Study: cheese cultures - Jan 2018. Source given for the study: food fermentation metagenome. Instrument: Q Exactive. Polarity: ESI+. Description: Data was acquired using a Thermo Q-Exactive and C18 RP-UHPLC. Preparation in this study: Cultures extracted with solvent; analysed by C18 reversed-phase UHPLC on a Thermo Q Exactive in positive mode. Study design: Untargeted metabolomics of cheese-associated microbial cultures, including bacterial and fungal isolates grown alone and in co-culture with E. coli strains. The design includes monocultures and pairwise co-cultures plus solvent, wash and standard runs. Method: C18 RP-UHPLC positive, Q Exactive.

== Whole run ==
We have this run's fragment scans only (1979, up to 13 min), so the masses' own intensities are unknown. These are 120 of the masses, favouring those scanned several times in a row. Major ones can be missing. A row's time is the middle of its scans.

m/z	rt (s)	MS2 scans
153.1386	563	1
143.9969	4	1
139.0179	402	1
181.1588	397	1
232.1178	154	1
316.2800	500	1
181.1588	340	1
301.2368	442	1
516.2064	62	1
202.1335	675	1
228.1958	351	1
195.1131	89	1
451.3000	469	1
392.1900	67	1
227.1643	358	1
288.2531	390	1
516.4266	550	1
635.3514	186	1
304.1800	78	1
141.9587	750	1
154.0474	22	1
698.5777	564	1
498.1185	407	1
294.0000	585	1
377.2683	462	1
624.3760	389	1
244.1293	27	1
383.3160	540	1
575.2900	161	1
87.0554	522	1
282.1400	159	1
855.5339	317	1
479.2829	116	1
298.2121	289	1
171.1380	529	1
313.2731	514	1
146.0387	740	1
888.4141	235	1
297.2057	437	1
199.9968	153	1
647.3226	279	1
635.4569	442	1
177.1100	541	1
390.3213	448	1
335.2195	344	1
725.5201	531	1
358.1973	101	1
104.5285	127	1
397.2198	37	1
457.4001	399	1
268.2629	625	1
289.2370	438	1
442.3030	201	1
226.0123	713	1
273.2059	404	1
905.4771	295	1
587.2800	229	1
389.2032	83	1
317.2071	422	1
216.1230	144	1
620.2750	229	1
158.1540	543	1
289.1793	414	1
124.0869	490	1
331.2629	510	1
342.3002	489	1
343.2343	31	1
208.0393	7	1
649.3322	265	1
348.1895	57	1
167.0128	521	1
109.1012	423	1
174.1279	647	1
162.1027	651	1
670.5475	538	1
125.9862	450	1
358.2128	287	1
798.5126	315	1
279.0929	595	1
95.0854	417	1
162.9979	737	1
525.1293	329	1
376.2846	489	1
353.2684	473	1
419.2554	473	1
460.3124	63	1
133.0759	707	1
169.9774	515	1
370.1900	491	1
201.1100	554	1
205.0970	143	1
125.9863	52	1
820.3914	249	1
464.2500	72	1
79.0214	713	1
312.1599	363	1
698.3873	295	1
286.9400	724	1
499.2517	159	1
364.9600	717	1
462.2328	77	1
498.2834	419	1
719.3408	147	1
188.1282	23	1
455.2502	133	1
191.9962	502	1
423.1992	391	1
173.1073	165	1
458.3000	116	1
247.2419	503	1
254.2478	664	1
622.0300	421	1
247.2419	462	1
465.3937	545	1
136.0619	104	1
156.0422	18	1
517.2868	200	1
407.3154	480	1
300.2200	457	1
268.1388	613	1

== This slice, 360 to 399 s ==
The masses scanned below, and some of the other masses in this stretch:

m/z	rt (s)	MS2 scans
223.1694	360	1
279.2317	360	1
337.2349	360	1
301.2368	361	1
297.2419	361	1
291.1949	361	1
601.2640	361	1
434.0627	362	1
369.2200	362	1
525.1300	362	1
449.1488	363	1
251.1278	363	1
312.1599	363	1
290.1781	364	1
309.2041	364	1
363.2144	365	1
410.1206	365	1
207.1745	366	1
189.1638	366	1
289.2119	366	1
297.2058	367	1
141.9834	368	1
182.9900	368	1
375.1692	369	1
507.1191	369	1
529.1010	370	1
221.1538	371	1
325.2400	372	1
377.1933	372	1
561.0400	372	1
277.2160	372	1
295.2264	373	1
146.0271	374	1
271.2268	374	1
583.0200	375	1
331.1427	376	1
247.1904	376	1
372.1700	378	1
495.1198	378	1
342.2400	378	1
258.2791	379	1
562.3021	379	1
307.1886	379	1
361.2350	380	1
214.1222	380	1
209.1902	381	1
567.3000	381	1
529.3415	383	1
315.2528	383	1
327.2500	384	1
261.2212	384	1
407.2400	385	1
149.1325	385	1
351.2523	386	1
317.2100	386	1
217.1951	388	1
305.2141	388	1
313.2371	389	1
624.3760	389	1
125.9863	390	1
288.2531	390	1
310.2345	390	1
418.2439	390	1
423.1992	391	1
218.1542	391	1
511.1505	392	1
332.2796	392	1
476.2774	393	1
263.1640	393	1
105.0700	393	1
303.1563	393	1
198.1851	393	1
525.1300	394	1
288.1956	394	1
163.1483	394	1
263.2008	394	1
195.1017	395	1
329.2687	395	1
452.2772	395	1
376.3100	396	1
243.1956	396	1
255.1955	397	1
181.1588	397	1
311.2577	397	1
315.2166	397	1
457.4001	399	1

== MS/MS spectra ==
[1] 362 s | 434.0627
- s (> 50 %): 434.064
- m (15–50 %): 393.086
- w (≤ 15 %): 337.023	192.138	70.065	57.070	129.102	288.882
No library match. No formula scored well. Fragments with one fitting formula: 129.102 C6H13N2O+, 70.065 C4H8N+, 57.070 C4H9+.

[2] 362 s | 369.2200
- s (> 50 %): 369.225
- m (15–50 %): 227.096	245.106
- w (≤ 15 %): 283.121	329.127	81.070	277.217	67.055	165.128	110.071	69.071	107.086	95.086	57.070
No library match. No formula scored well. Fragments with one fitting formula: 165.128 C11H17O+, 110.071 C5H8N3+, 107.086 C8H11+, 95.086 C7H11+, 81.070 C6H9+, 67.055 C5H7+, 57.070 C4H9+.

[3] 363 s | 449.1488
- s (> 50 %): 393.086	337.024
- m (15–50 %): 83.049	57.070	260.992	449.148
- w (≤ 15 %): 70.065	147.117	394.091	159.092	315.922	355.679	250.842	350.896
Tentatively CC(C)(C)c1ccc(OP2(=O)OCC3(COP(=O)(O)OC3)CO2)c(C(C)(C)C)c1 (C19H30O8P2, [M+H]+). Confidence 0.52.
Peak formulas, by exact mass:
  449.148: precursor
  393.086: C15H23O8P2+ loss of C4H8
  337.024: C11H15O8P2+ loss of C8H16
  260.992: C5H11O8P2+ loss of C14H20
  147.117: C11H15+
  83.049: C5H7O+
  57.070: C4H9+
Chance of each structure for C19H30O8P2 [M+H]+:
  CC(C)(C)c1ccc(OP2(=O)OCC3(COP(=O)(O)OC3)CO2)c(C(C)(C)C)c1 0.52
  other 0.48

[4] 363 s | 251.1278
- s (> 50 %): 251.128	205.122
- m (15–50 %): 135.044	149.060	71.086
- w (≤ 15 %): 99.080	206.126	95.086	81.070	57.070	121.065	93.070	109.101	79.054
C14H19O4+; most likely C14H18O4 as [M+H]+. No structure assigned. Confidence 0.88.
Peak formulas, by exact mass:
  251.128: precursor
  205.122: C13H17O2+ loss of CH2O2
  149.060: C9H9O2+ loss of C5H10O2
  135.044: C8H7O2+ loss of C6H12O2
  121.065: C8H9O+ loss of C6H10O3
  99.080: C6H11O+ loss of C8H8O3
  95.086: C7H11+ loss of C7H8O4
  93.070: C7H9+ loss of C7H10O4
  81.070: C6H9+ loss of C8H10O4
  71.086: C5H11+ loss of C9H8O4
  57.070: C4H9+ loss of C10H10O4

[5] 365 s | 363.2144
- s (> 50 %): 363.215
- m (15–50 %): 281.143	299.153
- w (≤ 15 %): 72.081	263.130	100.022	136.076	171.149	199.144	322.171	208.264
Best ion formula, uncertain: C19H32NaO5+. A better scan would help confirm this.

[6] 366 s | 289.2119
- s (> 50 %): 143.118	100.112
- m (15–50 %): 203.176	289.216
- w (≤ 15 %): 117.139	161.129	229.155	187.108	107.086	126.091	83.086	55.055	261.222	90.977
C14H29N2O4+; most likely C14H28N2O4 as [M+H]+. No structure assigned. Confidence 0.98.
Peak formulas, by exact mass:
  229.155: C11H21N2O3+ loss of C3H8O
  203.176: C10H23N2O2+ loss of C4H6O2
  187.108: C8H15N2O3+ loss of C6H14O
  161.129: C7H17N2O2+ loss of C7H12O2
  143.118: C7H15N2O+ loss of C7H14O3
  126.091: C7H12NO+ loss of C7H17NO3
  117.139: C6H17N2+ loss of C8H12O4
  107.086: C8H11+
  100.112: C6H14N+ loss of C8H15NO4
  83.086: C6H11+
  55.055: C4H7+
Chance of each structure for C14H28N2O4 [M+H]+:
  CC(C)OC(=O)NCCCCCCNC(=O)OC(C)C 0.19
  other 0.81

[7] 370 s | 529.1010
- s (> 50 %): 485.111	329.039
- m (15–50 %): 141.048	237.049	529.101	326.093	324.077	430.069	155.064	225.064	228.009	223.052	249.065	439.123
C22H26N4NaO4S3+; most likely C22H26N4O4S3 as [M+Na]+. No structure assigned. Confidence 0.91.
Peak formulas, by exact mass:
  529.101: precursor
  485.111: C21H26N4NaO2S3+ loss of CO2
  439.123: C20H24N4NaO2S2+ loss of C2H2O2S
  430.069: C18H21N3NaO2S3+ loss of C4H5NO2
  326.093: C15H17N3NaO2S+
  324.077: C15H15N3NaO2S+
  228.009: C10H7NNaO2S+
  225.064: C11H10N2NaO2+
  155.064: C7H11N2S+
  141.048: C6H9N2S+

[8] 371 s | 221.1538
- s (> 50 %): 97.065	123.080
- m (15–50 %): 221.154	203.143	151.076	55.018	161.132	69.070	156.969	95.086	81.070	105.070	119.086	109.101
The ion is C14H21O2+. Confidence 1.00.
Peak formulas, by exact mass:
  221.154: precursor
  203.143: C14H19O+ loss of H2O
  161.132: C12H17+ loss of C2H4O2
  151.076: C9H11O2+ loss of C5H10
  123.080: C8H11O+ loss of C6H10O
  119.086: C9H11+ loss of C5H10O2
  109.101: C8H13+ loss of C6H8O2
  105.070: C8H9+ loss of C6H12O2
  97.065: C6H9O+ loss of C8H12O
  95.086: C7H11+ loss of C7H10O2
  81.070: C6H9+ loss of C8H12O2
  69.070: C5H9+ loss of C9H12O2
  55.018: C3H3O+ loss of C11H18O

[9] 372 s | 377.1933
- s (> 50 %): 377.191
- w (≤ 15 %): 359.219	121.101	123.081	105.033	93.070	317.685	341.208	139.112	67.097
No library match. No formula scored well. Fragments with one fitting formula: 139.112 C9H15O+, 123.081 C8H11O+, 121.101 C9H13+, 93.070 C7H9+.

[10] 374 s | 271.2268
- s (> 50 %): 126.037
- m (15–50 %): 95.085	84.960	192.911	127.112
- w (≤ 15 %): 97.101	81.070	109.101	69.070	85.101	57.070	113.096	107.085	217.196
Best ion formula, uncertain: C16H31O3+. Confidence 0.75.
Peak formulas, by exact mass:
  217.196: C16H25+ loss of 3 H2O
  127.112: C8H15O+ loss of C8H16O2
  113.096: C7H13O+ loss of C9H18O2
  109.101: C8H13+ loss of C8H18O3
  107.085: C8H11+
  97.101: C7H13+ loss of C9H18O3
  95.085: C7H11+ loss of C9H20O3
  85.101: C6H13+ loss of C10H18O3
  81.070: C6H9+ loss of C10H22O3
  69.070: C5H9+
  57.070: C4H9+

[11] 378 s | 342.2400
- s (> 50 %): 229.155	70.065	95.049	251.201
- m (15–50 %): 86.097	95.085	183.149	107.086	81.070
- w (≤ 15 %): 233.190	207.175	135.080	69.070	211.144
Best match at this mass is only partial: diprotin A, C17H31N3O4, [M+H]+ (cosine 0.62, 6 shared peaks). Formula candidates: C17H32N3O4+, score 0.09. Fragments with one fitting formula: 107.086 C8H11+, 95.085 C7H11+, 95.049 C6H7O+, 86.097 C5H12N+, 81.070 C6H9+, 70.065 C4H8N+, 69.070 C5H9+.

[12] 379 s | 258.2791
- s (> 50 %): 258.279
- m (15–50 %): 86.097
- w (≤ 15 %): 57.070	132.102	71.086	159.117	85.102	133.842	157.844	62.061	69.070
The ion is C16H36NO+. Confidence 1.00.
Peak formulas, by exact mass:
  258.279: precursor
  86.097: C5H12N+ loss of C11H24O
  85.102: C6H13+ loss of C10H23NO
  71.086: C5H11+ loss of C11H25NO
  69.070: C5H9+
  62.061: C2H8NO+ loss of C14H28
  57.070: C4H9+

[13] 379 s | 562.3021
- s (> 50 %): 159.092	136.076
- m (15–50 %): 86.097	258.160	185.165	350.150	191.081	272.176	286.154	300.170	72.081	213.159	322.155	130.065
C31H40N5O5+; most likely C31H39N5O5 as [M+H]+. No structure assigned. Confidence 0.99. Class: Carboxylic acids and derivatives.
Peak formulas, by exact mass:
  350.150: C20H20N3O3+
  322.155: C19H20N3O2+
  300.170: C17H22N3O2+
  286.154: C16H20N3O2+
  272.176: C16H22N3O+
  258.160: C15H20N3O+
  213.159: C11H21N2O2+
  191.081: C10H11N2O2+
  185.165: C10H21N2O+
  159.092: C10H11N2+
  136.076: C8H10NO+
  130.065: C9H8N+
  86.097: C5H12N+
  72.081: C4H10N+

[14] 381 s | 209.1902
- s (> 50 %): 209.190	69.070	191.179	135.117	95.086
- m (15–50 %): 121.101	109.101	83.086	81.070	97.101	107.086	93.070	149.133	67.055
The ion is C14H25O+. Confidence 1.00. Class: Fatty Acyls.
Peak formulas, by exact mass:
  209.190: precursor
  191.179: C14H23+ loss of H2O
  149.133: C11H17+ loss of C3H8O
  135.117: C10H15+ loss of C4H10O
  121.101: C9H13+ loss of C5H12O
  109.101: C8H13+ loss of C6H12O
  107.086: C8H11+ loss of C6H14O
  97.101: C7H13+ loss of C7H12O
  95.086: C7H11+ loss of C7H14O
  93.070: C7H9+ loss of C7H16O
  83.086: C6H11+ loss of C8H14O
  81.070: C6H9+ loss of C8H16O
  69.070: C5H9+ loss of C9H16O
  67.055: C5H7+ loss of C9H18O

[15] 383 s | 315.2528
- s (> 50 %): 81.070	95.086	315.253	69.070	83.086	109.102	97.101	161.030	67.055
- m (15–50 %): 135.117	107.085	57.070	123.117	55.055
C18H35O4+; most likely C18H34O4 as [M+H]+. No structure assigned. Confidence 0.92. Class: Glycerolipids.
Peak formulas, by exact mass:
  315.253: precursor
  135.117: C10H15+
  123.117: C9H15+ loss of C9H20O4
  109.102: C8H13+
  107.085: C8H11+
  97.101: C7H13+
  95.086: C7H11+
  83.086: C6H11+
  81.070: C6H9+
  69.070: C5H9+
  67.055: C5H7+
  57.070: C4H9+
  55.055: C4H7+

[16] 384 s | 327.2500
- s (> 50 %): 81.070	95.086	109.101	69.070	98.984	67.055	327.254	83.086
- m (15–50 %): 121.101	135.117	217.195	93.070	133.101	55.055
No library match. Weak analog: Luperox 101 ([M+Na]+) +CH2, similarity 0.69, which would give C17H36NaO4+. No formula scored well. Fragments with one fitting formula: 121.101 C9H13+, 109.101 C8H13+, 95.086 C7H11+, 93.070 C7H9+, 83.086 C6H11+, 81.070 C6H9+, 69.070 C5H9+, 67.055 C5H7+, 55.055 C4H7+.

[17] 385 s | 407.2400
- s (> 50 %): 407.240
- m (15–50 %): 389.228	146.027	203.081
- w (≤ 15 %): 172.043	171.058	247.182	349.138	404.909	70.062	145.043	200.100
Best ion formula, uncertain: C21H36NaO6+. A better scan would help confirm this.

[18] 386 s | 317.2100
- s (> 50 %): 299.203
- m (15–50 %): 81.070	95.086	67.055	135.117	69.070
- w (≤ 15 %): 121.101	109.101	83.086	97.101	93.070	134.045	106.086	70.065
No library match. No formula scored well. Fragments with one fitting formula: 135.117 C10H15+, 121.101 C9H13+, 109.101 C8H13+, 106.086 C4H12NO2+, 97.101 C7H13+, 95.086 C7H11+, 93.070 C7H9+, 83.086 C6H11+, 81.070 C6H9+, 70.065 C4H8N+, 69.070 C5H9+, 67.055 C5H7+.

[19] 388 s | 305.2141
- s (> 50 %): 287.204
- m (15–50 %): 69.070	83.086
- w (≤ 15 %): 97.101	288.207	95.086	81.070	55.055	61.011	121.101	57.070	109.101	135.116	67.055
C16H33O3S+; most likely C16H32O3S as [M+H]+. No structure assigned. Confidence 0.96.
Peak formulas, by exact mass:
  287.204: C16H31O2S+ loss of H2O
  135.116: C10H15+
  121.101: C9H13+
  109.101: C8H13+
  97.101: C7H13+
  95.086: C7H11+
  83.086: C6H11+
  81.070: C6H9+
  69.070: C5H9+
  61.011: C2H5S+
  57.070: C4H9+
  55.055: C4H7+

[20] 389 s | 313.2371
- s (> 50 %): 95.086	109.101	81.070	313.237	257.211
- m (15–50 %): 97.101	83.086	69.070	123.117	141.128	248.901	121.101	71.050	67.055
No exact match. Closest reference: MG 16:1 ([M+H-H2O]+ 311.2581), shifted by +1.9793 (+O -CH2). (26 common, 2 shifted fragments) Ion formula C18H33O4+. The formula is firmer than the structure.
Peak formulas, by exact mass:
  313.237: precursor
  141.128: C9H17O+ loss of C9H16O3
  123.117: C9H15+ loss of C9H18O4
  121.101: C9H13+ loss of C9H20O4
  109.101: C8H13+
  97.101: C7H13+
  95.086: C7H11+
  83.086: C6H11+
  81.070: C6H9+
  71.050: C4H7O+
  69.070: C5H9+
  67.055: C5H7+

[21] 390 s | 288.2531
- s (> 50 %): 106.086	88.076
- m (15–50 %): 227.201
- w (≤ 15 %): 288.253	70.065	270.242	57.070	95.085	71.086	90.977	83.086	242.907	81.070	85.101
[M+H]+, C16H33NO3, CCCCCCCCCCCC(=O)N(CCO)CCO, Lauryl diethanolamide [level 2] Branching and double-bond position are not determined by this spectrum. Compound class: Fatty Acyls.
Peak formulas, by exact mass:
  288.253: precursor
  270.242: C16H32NO2+ loss of H2O
  227.201: C14H27O2+ loss of C2H7NO
  106.086: C4H12NO2+ loss of C12H22O
  95.085: C7H11+
  88.076: C4H10NO+
  85.101: C6H13+
  83.086: C6H11+
  81.070: C6H9+
  71.086: C5H11+
  70.065: C4H8N+
  57.070: C4H9+

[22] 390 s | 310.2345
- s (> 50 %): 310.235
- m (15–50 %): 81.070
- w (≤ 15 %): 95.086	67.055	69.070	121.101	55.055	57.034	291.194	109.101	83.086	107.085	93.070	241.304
Appears at about the same time as scan 21, and the two masses fit one molecule, C16H33NO3, as [M+H]+ there and [M+Na]+ here. Lauryl diethanolamide, CCCCCCCCCCCC(=O)N(CCO)CCO or a close isomer (C16H33NO3, [M+Na]+). Confidence 0.91. Class: Fatty Acyls. Another ion of the same compound would help confirm this.
Peak formulas, by exact mass:
  310.235: precursor
  121.101: C9H13+
  109.101: C8H13+
  107.085: C8H11+
  95.086: C7H11+
  93.070: C7H9+
  83.086: C6H11+
  81.070: C6H9+
  69.070: C5H9+
  67.055: C5H7+
  57.034: C3H5O+
  55.055: C4H7+

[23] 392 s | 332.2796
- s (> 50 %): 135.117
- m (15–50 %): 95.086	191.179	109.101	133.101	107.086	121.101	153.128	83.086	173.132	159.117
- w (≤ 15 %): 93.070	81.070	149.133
C18H38NO4+; most likely C18H34O4 as [M+NH4]+. No structure assigned. Confidence 0.86.
Peak formulas, by exact mass:
  173.132: C13H17+
  159.117: C12H15+
  153.128: C10H17O+
  149.133: C11H17+
  135.117: C10H15+
  133.101: C10H13+
  121.101: C9H13+
  109.101: C8H13+
  107.086: C8H11+
  95.086: C7H11+
  93.070: C7H9+
  83.086: C6H11+
  81.070: C6H9+
Chance of each structure for C18H34O4 [M+NH4]+:
  CC(C)CC(C)(C#CC(C)(CC(C)C)OCCO)OCCO 0.29
  other 0.71

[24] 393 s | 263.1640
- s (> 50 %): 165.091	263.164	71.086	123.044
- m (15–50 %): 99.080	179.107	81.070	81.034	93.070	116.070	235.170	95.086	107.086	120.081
Level 4: C16H23O3+.
Peak formulas, by exact mass:
  263.164: precursor
  235.170: C15H23O2+ loss of CO
  179.107: C11H15O2+ loss of C5H8O
  165.091: C10H13O2+ loss of C6H10O
  123.044: C7H7O2+ loss of C9H16O
  107.086: C8H11+ loss of C8H12O3
  99.080: C6H11O+ loss of C10H12O2
  95.086: C7H11+ loss of C9H12O3
  93.070: C7H9+ loss of C9H14O3
  81.070: C6H9+ loss of C10H14O3
  81.034: C5H5O+ loss of C11H18O2
  71.086: C5H11+ loss of C11H12O3

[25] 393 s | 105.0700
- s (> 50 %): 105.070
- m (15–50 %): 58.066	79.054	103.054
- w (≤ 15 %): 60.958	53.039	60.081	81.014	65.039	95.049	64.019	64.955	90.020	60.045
Best ion formula, uncertain: C8H9+.

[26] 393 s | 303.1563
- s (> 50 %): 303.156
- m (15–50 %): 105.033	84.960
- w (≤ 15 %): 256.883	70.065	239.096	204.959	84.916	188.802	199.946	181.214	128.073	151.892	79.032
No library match. No formula scored well. Fragments with one fitting formula: 70.065 C4H8N+.

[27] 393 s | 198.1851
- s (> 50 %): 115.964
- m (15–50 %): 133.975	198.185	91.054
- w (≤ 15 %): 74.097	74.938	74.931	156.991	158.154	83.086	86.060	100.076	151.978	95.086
The ion is C12H24NO+. A better scan would help confirm this. Some main peaks are unassigned, so the spectrum may be mixed.

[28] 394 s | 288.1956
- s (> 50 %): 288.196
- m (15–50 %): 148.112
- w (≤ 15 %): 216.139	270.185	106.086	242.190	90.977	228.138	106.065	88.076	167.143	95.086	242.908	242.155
The ion is C18H26NO2+. Confidence 0.99.
Peak formulas, by exact mass:
  288.196: precursor
  270.185: C18H24NO+ loss of H2O
  242.190: C17H24N+ loss of CH2O2
  242.155: C16H20NO+ loss of C2H6O
  228.138: C15H18NO+ loss of C3H8O
  216.139: C14H18NO+ loss of C4H8O
  167.143: C11H19O+ loss of C7H7NO
  148.112: C10H14N+ loss of C8H12O2
  106.086: C4H12NO2+ loss of C14H14
  106.065: C7H8N+ loss of C11H18O2
  95.086: C7H11+ loss of C11H15NO2
  88.076: C4H10NO+

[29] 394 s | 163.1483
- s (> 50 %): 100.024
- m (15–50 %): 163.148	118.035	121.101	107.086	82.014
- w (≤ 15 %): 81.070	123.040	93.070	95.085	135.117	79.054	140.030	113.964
The ion is C12H19+. A better scan would help confirm this.

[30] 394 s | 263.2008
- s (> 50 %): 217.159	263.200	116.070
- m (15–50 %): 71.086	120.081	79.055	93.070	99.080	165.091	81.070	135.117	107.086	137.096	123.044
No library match. No formula scored well. Precursor loses C2H6O to 217.159. Fragments with one fitting formula: 137.096 C9H13O+, 135.117 C10H15+, 123.044 C7H7O2+, 107.086 C8H11+, 99.080 C6H11O+, 93.070 C7H9+, 81.070 C6H9+, 79.055 C6H7+, 71.086 C5H11+.

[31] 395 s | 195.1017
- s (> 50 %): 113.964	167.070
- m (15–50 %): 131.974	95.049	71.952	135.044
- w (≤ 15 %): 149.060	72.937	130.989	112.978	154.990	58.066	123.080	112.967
Best ion formula, uncertain: C11H15O3+. Possibly formed in the source. Some main peaks are unassigned, so the spectrum may be mixed.

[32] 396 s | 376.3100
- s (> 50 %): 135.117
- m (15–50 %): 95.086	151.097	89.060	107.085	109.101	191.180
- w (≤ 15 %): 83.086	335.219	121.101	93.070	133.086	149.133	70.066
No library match. No formula scored well. Fragments with one fitting formula: 151.097 C6H15O4+, 149.133 C11H17+, 135.117 C10H15+, 133.086 C6H13O3+, 121.101 C9H13+, 109.101 C8H13+, 107.085 C8H11+, 95.086 C7H11+, 93.070 C7H9+, 89.060 C4H9O2+, 83.086 C6H11+, 70.066 C4H8N+.

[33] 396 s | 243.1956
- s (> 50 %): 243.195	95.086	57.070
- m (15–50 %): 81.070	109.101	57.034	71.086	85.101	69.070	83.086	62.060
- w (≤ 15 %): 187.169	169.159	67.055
Tentatively the lipid MG 11:0 (C14H28O4, [M+H-H2O]+). Confidence 0.67.
Peak formulas, by exact mass:
  243.195: precursor
  187.169: C11H23O2+ loss of C3H4O
  169.159: C11H21O+ loss of C3H6O2
  109.101: C8H13+ loss of C6H14O3
  95.086: C7H11+ loss of C7H16O3
  85.101: C6H13+ loss of C8H14O3
  83.086: C6H11+ loss of C8H16O3
  81.070: C6H9+ loss of C8H18O3
  71.086: C5H11+ loss of C9H16O3
  69.070: C5H9+ loss of C9H18O3
  67.055: C5H7+ loss of C9H20O3
  57.070: C4H9+ loss of C10H18O3
  57.034: C3H5O+ loss of C11H22O2

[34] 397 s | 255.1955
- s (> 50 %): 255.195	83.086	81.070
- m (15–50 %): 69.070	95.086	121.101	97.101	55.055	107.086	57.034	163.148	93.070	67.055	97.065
[M+H-H2O]+ of C15H28O4; a weak lead is 14-methoxy-14-oxotetradecanoic acid, COC(=O)CCCCCCCCCCCCC(=O)O or something close to it. Confidence 0.51.
Peak formulas, by exact mass:
  255.195: precursor
  163.148: C12H19+ loss of C3H8O3
  121.101: C9H13+ loss of C6H14O3
  107.086: C8H11+ loss of C7H16O3
  97.101: C7H13+ loss of C8H14O3
  97.065: C6H9O+ loss of C9H18O2
  95.086: C7H11+ loss of C8H16O3
  93.070: C7H9+ loss of C8H18O3
  83.086: C6H11+ loss of C9H16O3
  81.070: C6H9+ loss of C9H18O3
  69.070: C5H9+ loss of C10H18O3
  67.055: C5H7+ loss of C10H20O3
  57.034: C3H5O+ loss of C12H22O2
  55.055: C4H7+
Chance of each structure for C15H28O4 [M+H-H2O]+:
  14-methoxy-14-oxotetradecanoic acid, COC(=O)CCCCCCCCCCCCC(=O)O 0.37
  other 0.63

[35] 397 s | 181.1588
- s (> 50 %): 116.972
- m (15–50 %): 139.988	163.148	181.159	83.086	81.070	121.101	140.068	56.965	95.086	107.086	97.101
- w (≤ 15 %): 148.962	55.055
The ion is C12H21O+.

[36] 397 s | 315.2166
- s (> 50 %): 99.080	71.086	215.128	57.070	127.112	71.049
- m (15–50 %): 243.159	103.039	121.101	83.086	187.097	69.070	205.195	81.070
Best ion formula, uncertain: C17H31O5+. Confidence 0.75.
Peak formulas, by exact mass:
  243.159: C13H23O4+ loss of C4H8O
  215.128: C11H19O4+ loss of C6H12O
  205.195: C15H25+ loss of C2H6O5
  187.097: C9H15O4+ loss of C8H16O
  127.112: C8H15O+ loss of C9H16O4
  121.101: C9H13+ loss of C8H18O5
  103.039: C4H7O3+
  99.080: C6H11O+
  83.086: C6H11+
  81.070: C6H9+
  71.086: C5H11+
  71.049: C4H7O+
  69.070: C5H9+
  57.070: C4H9+

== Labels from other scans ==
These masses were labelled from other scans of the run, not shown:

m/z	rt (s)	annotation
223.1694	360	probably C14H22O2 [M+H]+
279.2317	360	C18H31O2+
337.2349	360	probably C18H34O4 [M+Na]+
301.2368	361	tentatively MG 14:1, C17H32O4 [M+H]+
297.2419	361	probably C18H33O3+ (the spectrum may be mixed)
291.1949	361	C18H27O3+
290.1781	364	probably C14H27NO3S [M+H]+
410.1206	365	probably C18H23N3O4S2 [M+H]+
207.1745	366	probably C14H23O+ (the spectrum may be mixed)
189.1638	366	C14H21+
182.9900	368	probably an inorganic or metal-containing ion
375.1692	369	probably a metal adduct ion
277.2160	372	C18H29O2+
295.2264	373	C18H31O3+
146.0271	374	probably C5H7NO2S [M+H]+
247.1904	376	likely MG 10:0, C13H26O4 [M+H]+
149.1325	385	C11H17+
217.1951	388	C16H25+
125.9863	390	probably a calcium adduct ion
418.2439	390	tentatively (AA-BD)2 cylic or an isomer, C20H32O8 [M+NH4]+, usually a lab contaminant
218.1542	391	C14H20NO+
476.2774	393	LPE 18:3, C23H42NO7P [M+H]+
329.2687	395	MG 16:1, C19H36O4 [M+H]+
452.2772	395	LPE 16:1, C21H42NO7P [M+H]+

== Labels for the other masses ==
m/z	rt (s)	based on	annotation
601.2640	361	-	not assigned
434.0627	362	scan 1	not assigned
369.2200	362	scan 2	not assigned
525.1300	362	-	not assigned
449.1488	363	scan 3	tentatively CC(C)(C)c1ccc(OP2(=O)OCC3(COP(=O)(O)OC3)CO2)c(C(C)(C)C)c1, C19H30O8P2 [M+H]+, usually a lab contaminant
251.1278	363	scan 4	probably C14H18O4 [M+H]+
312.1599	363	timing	probably [M+Na]+ of the molecule that gives 290.1781 (C14H27NO3S)
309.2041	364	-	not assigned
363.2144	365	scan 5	tentatively C19H32NaO5+
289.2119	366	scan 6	probably C14H28N2O4 [M+H]+
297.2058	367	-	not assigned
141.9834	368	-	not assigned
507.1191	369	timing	probably [M+H]+ of the molecule that gives 529.1010 (C22H26N4O4S3)
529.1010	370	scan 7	probably C22H26N4O4S3 [M+Na]+
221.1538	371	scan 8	C14H21O2+
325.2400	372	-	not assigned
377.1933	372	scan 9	not assigned
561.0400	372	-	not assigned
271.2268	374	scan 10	tentatively C16H31O3+
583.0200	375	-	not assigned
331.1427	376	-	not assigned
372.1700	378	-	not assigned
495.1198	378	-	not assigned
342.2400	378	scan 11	not assigned
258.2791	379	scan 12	C16H36NO+
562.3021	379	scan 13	probably C31H39N5O5 [M+H]+
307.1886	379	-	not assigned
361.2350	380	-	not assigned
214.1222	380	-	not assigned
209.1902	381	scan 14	C14H25O+
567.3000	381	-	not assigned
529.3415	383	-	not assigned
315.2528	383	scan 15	probably C18H34O4 [M+H]+
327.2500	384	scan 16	not assigned
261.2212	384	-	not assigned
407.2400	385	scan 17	tentatively C21H36NaO6+
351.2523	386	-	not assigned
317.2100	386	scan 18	not assigned
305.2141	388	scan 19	probably C16H32O3S [M+H]+
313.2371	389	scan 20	C18H33O4+
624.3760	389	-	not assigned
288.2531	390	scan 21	putatively Lauryl diethanolamide or an isomer, C16H33NO3 [M+H]+, usually a lab contaminant
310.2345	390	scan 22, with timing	probably [M+Na]+ of the molecule that gives 288.2531 (putatively Lauryl diethanolamide or an isomer), usually a lab contaminant
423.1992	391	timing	probably [M+Na]+ of the molecule that gives 418.2439 (tentatively (AA-BD)2 cylic or an isomer), usually a lab contaminant
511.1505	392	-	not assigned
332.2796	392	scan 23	probably C18H34O4 [M+NH4]+
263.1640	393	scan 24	C16H23O3+
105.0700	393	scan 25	tentatively C8H9+
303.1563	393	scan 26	not assigned
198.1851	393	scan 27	probably C12H24NO+ (the spectrum may be mixed)
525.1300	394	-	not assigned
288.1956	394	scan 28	C18H26NO2+
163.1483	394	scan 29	probably C12H19+
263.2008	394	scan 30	not assigned
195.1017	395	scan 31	tentatively C11H15O3+ (the spectrum may be mixed)
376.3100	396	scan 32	not assigned
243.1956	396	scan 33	tentatively MG 11:0, C14H28O4 [M+H-H2O]+
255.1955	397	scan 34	tentatively 14-methoxy-14-oxotetradecanoic acid or an isomer, C15H28O4 [M+H-H2O]+
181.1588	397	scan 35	probably C12H21O+
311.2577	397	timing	probably [M+H-H2O]+ of the molecule that gives 329.2687 (MG 16:1)
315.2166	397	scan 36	tentatively C17H31O5+
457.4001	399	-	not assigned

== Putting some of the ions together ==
- At 364 s, 2 masses probably come from one molecule, C14H27NO3S: 290.1781 [M+H]+ and 312.1599 [M+Na]+.
- At 370 s, 2 masses probably come from one molecule, C22H26N4O4S3: 529.1010 [M+Na]+ and 507.1191 [M+H]+.
- At 390 s, 2 masses probably come from one molecule, putatively Lauryl diethanolamide or an isomer (C16H33NO3), usually a lab contaminant: 288.2531 [M+H]+ and 310.2345 [M+Na]+.
- At 390 s, 2 masses probably come from one molecule, tentatively (AA-BD)2 cylic or an isomer (C20H32O8), usually a lab contaminant: 418.2439 [M+NH4]+ and 423.1992 [M+Na]+.
- At 395 s, 2 masses probably come from one molecule, MG 16:1 (C19H36O4): 329.2687 [M+H]+ and 311.2577 [M+H-H2O]+.